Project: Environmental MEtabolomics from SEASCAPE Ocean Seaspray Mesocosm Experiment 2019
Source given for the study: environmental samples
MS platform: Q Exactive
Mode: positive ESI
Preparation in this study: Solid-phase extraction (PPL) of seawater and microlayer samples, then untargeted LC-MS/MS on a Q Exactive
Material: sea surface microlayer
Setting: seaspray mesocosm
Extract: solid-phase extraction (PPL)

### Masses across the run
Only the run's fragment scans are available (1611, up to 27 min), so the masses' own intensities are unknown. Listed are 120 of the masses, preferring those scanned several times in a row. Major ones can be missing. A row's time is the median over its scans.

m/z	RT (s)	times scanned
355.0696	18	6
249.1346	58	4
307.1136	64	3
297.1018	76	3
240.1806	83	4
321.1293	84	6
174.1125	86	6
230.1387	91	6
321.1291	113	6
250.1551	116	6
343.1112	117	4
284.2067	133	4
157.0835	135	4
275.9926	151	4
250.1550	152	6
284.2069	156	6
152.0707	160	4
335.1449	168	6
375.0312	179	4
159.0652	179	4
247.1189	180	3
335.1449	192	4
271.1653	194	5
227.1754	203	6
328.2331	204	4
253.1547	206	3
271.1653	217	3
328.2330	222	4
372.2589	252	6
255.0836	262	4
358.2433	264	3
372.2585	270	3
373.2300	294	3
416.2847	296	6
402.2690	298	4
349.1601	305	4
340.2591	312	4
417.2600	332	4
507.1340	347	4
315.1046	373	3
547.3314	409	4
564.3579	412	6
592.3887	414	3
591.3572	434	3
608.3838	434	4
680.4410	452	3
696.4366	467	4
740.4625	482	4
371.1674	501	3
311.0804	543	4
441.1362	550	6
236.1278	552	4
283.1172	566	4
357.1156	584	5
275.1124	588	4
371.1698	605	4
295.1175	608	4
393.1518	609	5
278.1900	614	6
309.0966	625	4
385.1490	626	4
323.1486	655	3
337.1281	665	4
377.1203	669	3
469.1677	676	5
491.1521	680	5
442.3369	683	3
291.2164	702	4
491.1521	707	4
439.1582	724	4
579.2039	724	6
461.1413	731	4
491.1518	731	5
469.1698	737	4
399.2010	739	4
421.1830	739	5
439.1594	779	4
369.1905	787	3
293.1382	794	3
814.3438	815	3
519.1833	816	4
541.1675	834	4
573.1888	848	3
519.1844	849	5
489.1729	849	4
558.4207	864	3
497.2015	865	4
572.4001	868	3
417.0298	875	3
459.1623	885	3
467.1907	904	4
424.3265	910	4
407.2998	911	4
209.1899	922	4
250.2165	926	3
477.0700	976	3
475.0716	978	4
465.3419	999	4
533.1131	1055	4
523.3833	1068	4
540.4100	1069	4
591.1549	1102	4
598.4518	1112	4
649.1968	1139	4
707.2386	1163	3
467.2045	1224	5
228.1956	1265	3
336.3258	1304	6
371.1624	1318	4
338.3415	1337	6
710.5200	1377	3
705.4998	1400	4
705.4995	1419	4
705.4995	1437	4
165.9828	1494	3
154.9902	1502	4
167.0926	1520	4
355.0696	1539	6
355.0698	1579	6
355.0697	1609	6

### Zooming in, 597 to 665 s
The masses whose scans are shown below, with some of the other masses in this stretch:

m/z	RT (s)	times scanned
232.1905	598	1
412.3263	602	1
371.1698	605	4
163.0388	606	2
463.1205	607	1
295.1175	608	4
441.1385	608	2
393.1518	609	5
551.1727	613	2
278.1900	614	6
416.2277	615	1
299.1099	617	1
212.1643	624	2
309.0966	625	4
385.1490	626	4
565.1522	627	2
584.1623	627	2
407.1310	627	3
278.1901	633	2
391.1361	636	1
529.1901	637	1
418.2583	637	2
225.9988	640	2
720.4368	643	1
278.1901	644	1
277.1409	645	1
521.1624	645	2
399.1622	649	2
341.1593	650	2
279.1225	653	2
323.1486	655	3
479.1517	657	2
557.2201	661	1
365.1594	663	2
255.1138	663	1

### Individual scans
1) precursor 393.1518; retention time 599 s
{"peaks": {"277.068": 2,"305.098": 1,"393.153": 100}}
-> The ion is C18H26NaO8+.
Fragment ions:
  277.068: C12H14NaO6+
  305.098: C14H18NaO6+ (C4H8O2 lost)
  393.153: C18H26NaO8+ precursor

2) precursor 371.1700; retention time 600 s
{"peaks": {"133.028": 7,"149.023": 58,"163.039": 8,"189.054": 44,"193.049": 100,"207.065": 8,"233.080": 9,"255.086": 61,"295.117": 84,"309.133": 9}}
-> C18H27O8+; most likely C18H26O8 as [M+H]+. No structure assigned.
Fragment ions:
  133.028: C8H5O2+
  149.023: C8H5O3+
  163.039: C9H7O3+
  189.054: C11H9O3+
  193.049: C10H9O4+
  207.065: C11H11O4+
  255.086: C12H15O6+
  295.117: C15H19O6+ (C3H8O2 lost)
  309.133: C16H21O6+ (C2H6O2 lost)

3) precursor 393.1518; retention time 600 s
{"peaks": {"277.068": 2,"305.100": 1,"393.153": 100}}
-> Comes out with scan 2, and together they fit one molecule, C18H26O8, as [M+H]+ there and [M+Na]+ here. The ion is then C18H26NaO8+.
Fragment ions:
  277.068: C12H14NaO6+
  305.100: C14H18NaO6+ (C4H8O2 lost)
  393.153: C18H26NaO8+ precursor

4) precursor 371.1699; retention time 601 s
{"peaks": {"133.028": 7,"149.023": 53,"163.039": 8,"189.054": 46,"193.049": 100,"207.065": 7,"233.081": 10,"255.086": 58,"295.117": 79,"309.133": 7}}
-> The ion is C18H27O8+. Class: Benzene and substituted derivatives.
Fragment ions:
  133.028: C8H5O2+
  149.023: C8H5O3+
  163.039: C9H7O3+
  189.054: C11H9O3+
  193.049: C10H9O4+
  207.065: C11H11O4+
  255.086: C12H15O6+
  295.117: C15H19O6+ (C3H8O2 lost)
  309.133: C16H21O6+ (C2H6O2 lost)

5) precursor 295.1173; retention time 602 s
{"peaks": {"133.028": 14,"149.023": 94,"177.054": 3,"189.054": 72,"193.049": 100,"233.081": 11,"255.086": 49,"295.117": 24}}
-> The ion is C15H19O6+. Class: Benzene and substituted derivatives.
Fragment ions:
  133.028: C8H5O2+
  149.023: C8H5O3+
  189.054: C11H9O3+
  193.049: C10H9O4+
  233.081: C13H13O4+ (C2H6O2 lost)
  255.086: C12H15O6+ (C3H4 lost)
  295.117: C15H19O6+ precursor

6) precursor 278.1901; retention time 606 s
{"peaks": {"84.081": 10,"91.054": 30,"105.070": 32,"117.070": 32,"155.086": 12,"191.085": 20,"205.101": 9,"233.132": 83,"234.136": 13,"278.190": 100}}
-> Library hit: Amitriptyline; C20H23N; [M+H]+; C1Cc2ccccc2C(=CCCN(C)C)c2ccccc21. A positional isomer or stereoisomer could give the same spectrum.
Fragment ions:
  84.081: C5H10N+
  91.054: C7H7+ benzyl/tropylium
  105.070: C8H9+
  117.070: C9H9+
  155.086: C12H11+
  191.085: C15H11+ (C5H13N lost)
  205.101: C16H13+ (C4H11N lost)
  233.132: C18H17+ (C2H7N lost)
  278.190: C20H24N+ precursor

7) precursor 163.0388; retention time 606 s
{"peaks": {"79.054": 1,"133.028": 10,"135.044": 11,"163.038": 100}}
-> The ion is C9H7O3+.
Candidates, with the chance of each:
  3-hydroxy-4-methoxy-3H-2-benzofuran-1-one, COc1cccc2c1C(O)OC2=O as [M+H-H2O]+ (28%)
  3-oxabicyclo[4.2.2]deca-1(8),6,9-triene-2,4-dione, O=C1Cc2ccc(cc2)C(=O)O1 as [M+H]+ (7%)
  3-oxo-1-benzofuran-2-carbaldehyde, O=CC1Oc2ccccc2C1=O as [M+H]+ (6%)
  not listed (59%)
Fragment ions:
  79.054: C6H7+ (C3O3 lost)
  133.028: C8H5O2+ (CH2O lost)
  135.044: C8H7O2+ (CO lost)
  163.038: C9H7O3+ precursor

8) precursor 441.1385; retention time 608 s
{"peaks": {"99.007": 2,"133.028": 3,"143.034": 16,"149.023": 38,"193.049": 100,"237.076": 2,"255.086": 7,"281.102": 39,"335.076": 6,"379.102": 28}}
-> The ion is C20H25O11+.
Fragment ions:
  143.034: C6H7O4+
  149.023: C8H5O3+
  193.049: C10H9O4+
  255.086: C12H15O6+
  281.102: C14H17O6+
  335.076: C16H15O8+
  379.102: C18H19O9+ (C2H6O2 lost)

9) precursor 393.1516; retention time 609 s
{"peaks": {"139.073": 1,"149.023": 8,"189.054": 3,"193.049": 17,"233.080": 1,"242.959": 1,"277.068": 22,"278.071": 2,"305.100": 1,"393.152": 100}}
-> Comes out with scan 2, and the two masses fit one molecule, C18H26O8, as [M+H]+ there and [M+Na]+ here. That would make the ion C18H26NaO8+.
Fragment ions:
  149.023: C8H5O3+
  189.054: C11H9O3+
  193.049: C10H9O4+
  233.080: C13H13O4+
  277.068: C12H14NaO6+
  393.152: C18H26NaO8+ precursor

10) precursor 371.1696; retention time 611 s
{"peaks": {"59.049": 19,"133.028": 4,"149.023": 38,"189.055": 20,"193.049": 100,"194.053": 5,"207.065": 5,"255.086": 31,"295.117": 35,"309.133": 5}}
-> C18H27O8+; most likely C18H26O8 as [M+H]+. No structure assigned.
Fragment ions:
  59.049: C3H7O+
  149.023: C8H5O3+
  189.055: C11H9O3+
  193.049: C10H9O4+
  207.065: C11H11O4+
  255.086: C12H15O6+
  295.117: C15H19O6+ (C3H8O2 lost)
  309.133: C16H21O6+ (C2H6O2 lost)

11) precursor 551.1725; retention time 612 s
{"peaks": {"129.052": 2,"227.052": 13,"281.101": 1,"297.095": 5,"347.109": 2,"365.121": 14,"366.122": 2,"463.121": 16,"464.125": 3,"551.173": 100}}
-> C24H32NaO13+; most likely C24H32O13 as [M+Na]+. No structure assigned.
Fragment ions:
  129.052: C4H10NaO3+
  227.052: C8H12NaO6+
  281.101: C14H17O6+
  297.095: C12H18NaO7+
  347.109: C16H20NaO7+
  365.121: C16H22NaO8+
  551.173: C24H32NaO13+ precursor

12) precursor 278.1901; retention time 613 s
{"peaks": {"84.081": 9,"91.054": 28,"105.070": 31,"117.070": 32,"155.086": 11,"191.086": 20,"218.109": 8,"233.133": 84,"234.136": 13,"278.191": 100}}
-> [M+H]+, C20H23N, CN(C)CCC=C1c2ccccc2CCc2ccccc21, Amitriptyline [level 2] Stereochemistry is not determined.
Fragment ions:
  84.081: C5H10N+
  91.054: C7H7+ benzyl/tropylium
  105.070: C8H9+
  117.070: C9H9+
  155.086: C12H11+
  191.086: C15H11+ (C5H13N lost)
  233.133: C18H17+ (C2H7N lost)
  278.191: C20H24N+ precursor

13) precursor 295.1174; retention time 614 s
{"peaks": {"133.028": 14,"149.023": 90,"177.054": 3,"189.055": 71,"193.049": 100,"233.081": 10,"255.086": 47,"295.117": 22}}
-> The ion is C15H19O6+. Class: Benzene and substituted derivatives.
Fragment ions:
  133.028: C8H5O2+
  149.023: C8H5O3+
  189.055: C11H9O3+
  193.049: C10H9O4+
  233.081: C13H13O4+ (C2H6O2 lost)
  255.086: C12H15O6+ (C3H4 lost)
  295.117: C15H19O6+ precursor

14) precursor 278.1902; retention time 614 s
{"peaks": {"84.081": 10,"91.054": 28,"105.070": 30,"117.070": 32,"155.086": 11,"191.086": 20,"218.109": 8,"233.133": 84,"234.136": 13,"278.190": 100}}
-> Level 2: Amitriptyline | C20H23N | [M+H]+ | CN(C)CCC=C1c2ccccc2CCc2ccccc21.
Fragment ions:
  84.081: C5H10N+
  91.054: C7H7+ benzyl/tropylium
  105.070: C8H9+
  117.070: C9H9+
  155.086: C12H11+
  191.086: C15H11+ (C5H13N lost)
  233.133: C18H17+ (C2H7N lost)
  278.190: C20H24N+ precursor

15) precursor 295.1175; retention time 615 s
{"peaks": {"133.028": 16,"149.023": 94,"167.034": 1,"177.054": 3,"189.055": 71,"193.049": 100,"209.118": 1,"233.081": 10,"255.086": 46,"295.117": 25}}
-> The ion is C15H19O6+. Class: Benzene and substituted derivatives.
Fragment ions:
  133.028: C8H5O2+
  149.023: C8H5O3+
  189.055: C11H9O3+
  193.049: C10H9O4+
  233.081: C13H13O4+ (C2H6O2 lost)
  255.086: C12H15O6+ (C3H4 lost)
  295.117: C15H19O6+ precursor

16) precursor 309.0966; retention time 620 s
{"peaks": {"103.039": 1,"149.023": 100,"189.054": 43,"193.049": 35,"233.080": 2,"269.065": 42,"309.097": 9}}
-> The ion is C15H17O7+.
Fragment ions:
  149.023: C8H5O3+
  189.054: C11H9O3+
  193.049: C10H9O4+
  269.065: C12H13O7+ (C3H4 lost)
  309.097: C15H17O7+ precursor

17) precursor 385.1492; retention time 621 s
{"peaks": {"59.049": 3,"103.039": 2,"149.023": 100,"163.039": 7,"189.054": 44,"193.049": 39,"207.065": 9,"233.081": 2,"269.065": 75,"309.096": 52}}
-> C18H25O9+; most likely C18H24O9 as [M+H]+. No structure assigned.
Fragment ions:
  149.023: C8H5O3+
  163.039: C9H7O3+
  189.054: C11H9O3+
  193.049: C10H9O4+
  207.065: C11H11O4+
  269.065: C12H13O7+
  309.096: C15H17O7+ (C3H8O2 lost)

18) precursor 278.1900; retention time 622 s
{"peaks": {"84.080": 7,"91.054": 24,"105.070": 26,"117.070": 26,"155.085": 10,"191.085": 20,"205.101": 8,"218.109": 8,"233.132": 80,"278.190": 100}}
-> C20H23N, seen as [M+H]+. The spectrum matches Amitriptyline, c12ccccc1C(=CCCN(C)C)c1ccccc1CC2 (MSI level 2).
Fragment ions:
  84.080: C5H10N+
  91.054: C7H7+ benzyl/tropylium
  105.070: C8H9+
  117.070: C9H9+
  155.085: C12H11+
  191.085: C15H11+ (C5H13N lost)
  205.101: C16H13+ (C4H11N lost)
  218.109: C17H14+•
  233.132: C18H17+ (C2H7N lost)
  278.190: C20H24N+ precursor

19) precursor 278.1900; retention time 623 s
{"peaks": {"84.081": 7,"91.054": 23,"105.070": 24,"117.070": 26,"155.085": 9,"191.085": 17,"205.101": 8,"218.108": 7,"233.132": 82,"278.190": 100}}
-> C20H23N, seen as [M+H]+. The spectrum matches Amitriptyline, CN(C)CCC=C1c2ccccc2CCc2ccccc21 (MSI level 2).
Fragment ions:
  84.081: C5H10N+
  91.054: C7H7+ benzyl/tropylium
  105.070: C8H9+
  117.070: C9H9+
  155.085: C12H11+
  191.085: C15H11+ (C5H13N lost)
  205.101: C16H13+ (C4H11N lost)
  233.132: C18H17+ (C2H7N lost)
  278.190: C20H24N+ precursor

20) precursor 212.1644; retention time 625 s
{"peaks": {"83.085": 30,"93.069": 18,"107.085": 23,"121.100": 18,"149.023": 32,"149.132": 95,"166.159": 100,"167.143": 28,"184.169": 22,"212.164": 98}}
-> The ion is C12H22NO2+.
Candidates, with the chance of each:
  azacyclotridecane-2,13-dione, O=C1CCCCCCCCCCC(=O)N1 as [M+H]+ (16%)
  12-amino-12-oxododecanoic acid, NC(=O)CCCCCCCCCCC(=O)O as [M+H-H2O]+ (in silico) (9%)
  not listed (75%)
Fragment ions:
  83.085: C6H11+
  93.069: C7H9+
  107.085: C8H11+
  121.100: C9H13+ (C3H9NO2 lost)
  149.132: C11H17+ (CH5NO2 lost)
  166.159: C11H20N+ (CH2O2 lost)
  167.143: C11H19O+ (CH3NO lost)
  184.169: C11H22NO+ (CO lost)
  212.164: C12H22NO2+ precursor

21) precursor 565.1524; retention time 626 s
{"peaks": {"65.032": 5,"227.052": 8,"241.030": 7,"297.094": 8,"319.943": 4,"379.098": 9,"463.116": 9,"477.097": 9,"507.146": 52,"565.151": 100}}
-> Ion formula probably C24H30NaO14+.
Fragment ions:
  227.052: C8H12NaO6+
  297.094: C12H18NaO7+
  379.098: C16H20NaO9+
  507.146: C22H28NaO12+ (C2H2O2 lost)
  565.151: C24H30NaO14+ precursor

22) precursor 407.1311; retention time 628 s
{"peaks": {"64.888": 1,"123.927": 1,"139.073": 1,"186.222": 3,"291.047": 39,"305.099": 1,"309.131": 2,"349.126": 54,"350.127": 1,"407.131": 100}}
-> Comes out with scan 17, and together they fit one molecule, C18H24O9, as [M+H]+ there and [M+Na]+ here. That would make the ion C18H24NaO9+.
Fragment ions:
  291.047: C12H12NaO7+
  349.126: C16H22NaO7+ (C2H2O2 lost)
  407.131: C18H24NaO9+ precursor

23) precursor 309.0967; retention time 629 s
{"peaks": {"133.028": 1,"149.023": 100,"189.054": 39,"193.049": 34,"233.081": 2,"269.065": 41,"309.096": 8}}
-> The ion is C15H17O7+.
Fragment ions:
  149.023: C8H5O3+
  189.054: C11H9O3+
  193.049: C10H9O4+
  269.065: C12H13O7+ (C3H4 lost)
  309.096: C15H17O7+ precursor

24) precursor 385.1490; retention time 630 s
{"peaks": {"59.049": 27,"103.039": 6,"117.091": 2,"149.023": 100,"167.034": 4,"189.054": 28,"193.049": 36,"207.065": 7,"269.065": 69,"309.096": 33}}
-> C18H25O9+; most likely C18H24O9 as [M+H]+. No structure assigned. Class: Benzene and substituted derivatives.
Fragment ions:
  59.049: C3H7O+
  103.039: C4H7O3+
  149.023: C8H5O3+
  189.054: C11H9O3+
  193.049: C10H9O4+
  207.065: C11H11O4+
  269.065: C12H13O7+
  309.096: C15H17O7+ (C3H8O2 lost)

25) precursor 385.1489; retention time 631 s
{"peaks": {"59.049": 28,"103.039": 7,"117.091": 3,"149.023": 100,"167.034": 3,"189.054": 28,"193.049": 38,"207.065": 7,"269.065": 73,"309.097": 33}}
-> C18H25O9+; most likely C18H24O9 as [M+H]+. No structure assigned.
Fragment ions:
  59.049: C3H7O+
  103.039: C4H7O3+
  149.023: C8H5O3+
  189.054: C11H9O3+
  193.049: C10H9O4+
  207.065: C11H11O4+
  269.065: C12H13O7+
  309.097: C15H17O7+ (C3H8O2 lost)

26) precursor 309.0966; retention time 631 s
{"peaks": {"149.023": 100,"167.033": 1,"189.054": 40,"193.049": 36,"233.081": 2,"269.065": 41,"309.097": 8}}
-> The ion is C15H17O7+.
Fragment ions:
  149.023: C8H5O3+
  189.054: C11H9O3+
  193.049: C10H9O4+
  269.065: C12H13O7+ (C3H4 lost)
  309.097: C15H17O7+ precursor

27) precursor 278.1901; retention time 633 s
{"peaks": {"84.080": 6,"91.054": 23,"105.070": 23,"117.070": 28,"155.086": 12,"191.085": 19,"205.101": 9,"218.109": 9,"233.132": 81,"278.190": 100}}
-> Amitriptyline, C20H23N, [M+H]+, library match (level 2). SMILES CN(C)CCC=C1c2ccccc2CCc2ccccc21 Isomers are not excluded.
Fragment ions:
  84.080: C5H10N+
  91.054: C7H7+ benzyl/tropylium
  105.070: C8H9+
  117.070: C9H9+
  155.086: C12H11+
  191.085: C15H11+ (C5H13N lost)
  205.101: C16H13+ (C4H11N lost)
  218.109: C17H14+•
  233.132: C18H17+ (C2H7N lost)
  278.190: C20H24N+ precursor

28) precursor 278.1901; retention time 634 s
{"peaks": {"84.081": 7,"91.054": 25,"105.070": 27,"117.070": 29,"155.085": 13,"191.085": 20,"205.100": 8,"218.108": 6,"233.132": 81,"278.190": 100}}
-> [M+H]+ of Amitriptyline (C20H23N); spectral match. CN(C)CCC=C1c2ccccc2CCc2ccccc21.
Fragment ions:
  84.081: C5H10N+
  91.054: C7H7+ benzyl/tropylium
  105.070: C8H9+
  117.070: C9H9+
  155.085: C12H11+
  191.085: C15H11+ (C5H13N lost)
  205.100: C16H13+ (C4H11N lost)
  233.132: C18H17+ (C2H7N lost)
  278.190: C20H24N+ precursor

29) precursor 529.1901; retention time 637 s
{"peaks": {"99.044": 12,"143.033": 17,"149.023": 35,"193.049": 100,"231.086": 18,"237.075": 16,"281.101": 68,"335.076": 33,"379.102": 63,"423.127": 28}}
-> C24H33O13+; most likely C24H32O13 as [M+H]+. No structure assigned.
Fragment ions:
  99.044: C5H7O2+
  143.033: C6H7O4+
  149.023: C8H5O3+
  193.049: C10H9O4+
  231.086: C10H15O6+
  237.075: C12H13O5+
  281.101: C14H17O6+
  335.076: C16H15O8+
  379.102: C18H19O9+
  423.127: C20H23O10+

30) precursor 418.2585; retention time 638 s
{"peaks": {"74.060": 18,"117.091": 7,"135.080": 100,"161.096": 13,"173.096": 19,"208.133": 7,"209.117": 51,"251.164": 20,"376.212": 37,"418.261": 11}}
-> C24H36NO5+; most likely C24H35NO5 as [M+H]+. No structure assigned. Class: Benzene and substituted derivatives.
Candidates for C24H35NO5 [M+H]+, with the chance of each:
  CC(C)OCC(O)COc1ccc(C(C)(C)c2ccc(OCC(O)CN)cc2)cc1 (in silico) (14%)
  not listed (86%)
Fragment ions:
  74.060: C3H8NO+
  117.091: C6H13O2+
  135.080: C9H11O+
  161.096: C11H13O+
  173.096: C12H13O+
  208.133: C12H18NO2+
  209.117: C12H17O3+
  251.164: C15H23O3+
  376.212: C21H30NO5+ (C3H6 lost)
  418.261: C24H36NO5+ precursor

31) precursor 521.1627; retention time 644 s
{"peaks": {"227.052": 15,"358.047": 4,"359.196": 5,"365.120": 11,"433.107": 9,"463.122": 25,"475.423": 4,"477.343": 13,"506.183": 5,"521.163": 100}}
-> Ion formula probably C23H30NaO12+.

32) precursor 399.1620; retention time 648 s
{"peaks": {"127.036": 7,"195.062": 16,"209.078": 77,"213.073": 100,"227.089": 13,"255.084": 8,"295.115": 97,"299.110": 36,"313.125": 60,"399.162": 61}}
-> C17H28NaO9+; most likely C17H28O9 as [M+Na]+. No structure assigned. Class: Carboxylic acids and derivatives.
Candidates for C17H28O9 [M+Na]+, with the chance of each:
  COC(=O)CC(C)OC(=O)CC(C)OC(=O)CC(C)OC(=O)CC(C)O (in silico) (20%)
  not listed (80%)
Fragment ions:
  127.036: C4H8NaO3+
  195.062: C8H12NaO4+
  209.078: C9H14NaO4+
  213.073: C8H14NaO5+
  227.089: C9H16NaO5+
  255.084: C10H16NaO6+
  295.115: C13H20NaO6+
  299.110: C12H20NaO7+
  313.125: C13H22NaO7+ (C4H6O2 lost)
  399.162: C17H28NaO9+ precursor

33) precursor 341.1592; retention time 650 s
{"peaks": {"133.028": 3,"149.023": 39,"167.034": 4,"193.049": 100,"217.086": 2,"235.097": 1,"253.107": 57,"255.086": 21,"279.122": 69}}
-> C17H25O7+; most likely C17H24O7 as [M+H]+. No structure assigned.
Fragment ions:
  149.023: C8H5O3+
  193.049: C10H9O4+
  253.107: C13H17O5+ (C4H8O2 lost)
  255.086: C12H15O6+ (C5H10O lost)
  279.122: C15H19O5+ (C2H6O2 lost)

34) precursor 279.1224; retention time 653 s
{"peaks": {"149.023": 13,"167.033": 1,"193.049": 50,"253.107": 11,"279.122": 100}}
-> The ion is C15H19O5+.
Candidates for C15H20O6 [M+H-H2O]+, with the chance of each:
  CC(C)(CO)COC(=O)c1ccc(C(=O)OCCO)cc1 (16%)
  not listed (84%)
Fragment ions:
  149.023: C8H5O3+
  193.049: C10H9O4+ (C5H10O lost)
  253.107: C13H17O5+ (C2H2 lost)
  279.122: C15H19O5+ precursor

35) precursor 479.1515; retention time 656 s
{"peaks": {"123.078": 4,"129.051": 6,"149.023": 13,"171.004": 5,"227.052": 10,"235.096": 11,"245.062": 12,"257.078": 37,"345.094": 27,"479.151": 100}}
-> C21H28NaO11+; most likely C21H28O11 as [M+Na]+. No structure assigned.
Fragment ions:
  123.078: C6H12NaO+
  129.051: C4H10NaO3+
  149.023: C8H5O3+
  227.052: C8H12NaO6+
  235.096: C13H15O4+
  245.062: C8H14NaO7+
  257.078: C13H14NaO4+
  345.094: C16H18NaO7+
  479.151: C21H28NaO11+ precursor

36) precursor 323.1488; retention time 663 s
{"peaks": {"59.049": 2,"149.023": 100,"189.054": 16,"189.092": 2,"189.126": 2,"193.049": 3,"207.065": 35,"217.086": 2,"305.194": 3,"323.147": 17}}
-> The ion is C17H23O6+. Class: Benzene and substituted derivatives.
Fragment ions:
  149.023: C8H5O3+
  189.054: C11H9O3+
  207.065: C11H11O4+
  323.147: C17H23O6+ precursor

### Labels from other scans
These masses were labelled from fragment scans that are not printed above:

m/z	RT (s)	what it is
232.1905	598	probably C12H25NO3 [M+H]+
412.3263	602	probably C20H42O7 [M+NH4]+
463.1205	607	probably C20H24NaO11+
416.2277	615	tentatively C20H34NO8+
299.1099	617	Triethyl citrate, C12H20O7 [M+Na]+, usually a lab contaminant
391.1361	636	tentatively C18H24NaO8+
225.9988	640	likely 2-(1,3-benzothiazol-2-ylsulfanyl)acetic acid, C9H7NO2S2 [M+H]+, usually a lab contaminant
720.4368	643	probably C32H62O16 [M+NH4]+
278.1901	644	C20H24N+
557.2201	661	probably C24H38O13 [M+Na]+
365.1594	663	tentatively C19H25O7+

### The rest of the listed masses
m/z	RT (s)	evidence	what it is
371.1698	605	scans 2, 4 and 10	probably C18H26O8 [M+H]+
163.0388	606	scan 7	C9H7O3+
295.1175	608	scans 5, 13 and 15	C15H19O6+
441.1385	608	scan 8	C20H25O11+
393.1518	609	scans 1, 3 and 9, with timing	probably [M+Na]+ of the molecule that gives 371.1698 (C18H26O8)
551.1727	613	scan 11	probably C24H32O13 [M+Na]+
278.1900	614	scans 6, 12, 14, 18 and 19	putatively Amitriptyline, C20H23N [M+H]+
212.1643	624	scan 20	C12H22NO2+
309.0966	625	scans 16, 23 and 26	C15H17O7+
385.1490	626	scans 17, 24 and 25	probably C18H24O9 [M+H]+
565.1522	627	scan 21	tentatively C24H30NaO14+
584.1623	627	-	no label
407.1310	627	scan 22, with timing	probably [M+Na]+ of the molecule that gives 385.1490 (C18H24O9)
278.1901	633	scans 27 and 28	putatively Amitriptyline, C20H23N [M+H]+
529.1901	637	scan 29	probably C24H32O13 [M+H]+
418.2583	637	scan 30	probably C24H35NO5 [M+H]+
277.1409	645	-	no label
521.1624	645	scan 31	tentatively C23H30NaO12+
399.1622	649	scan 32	probably C17H28O9 [M+Na]+
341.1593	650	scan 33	probably C17H24O7 [M+H]+
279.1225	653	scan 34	C15H19O5+
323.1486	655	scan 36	C17H23O6+
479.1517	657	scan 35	probably C21H28O11 [M+Na]+
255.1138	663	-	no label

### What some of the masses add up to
- At 605 s, 2 masses probably come from one molecule, C18H26O8: 371.1698 [M+H]+ and 393.1518 [M+Na]+.
- At 626 s, 2 masses probably come from one molecule, C18H24O9: 385.1490 [M+H]+ and 407.1310 [M+Na]+.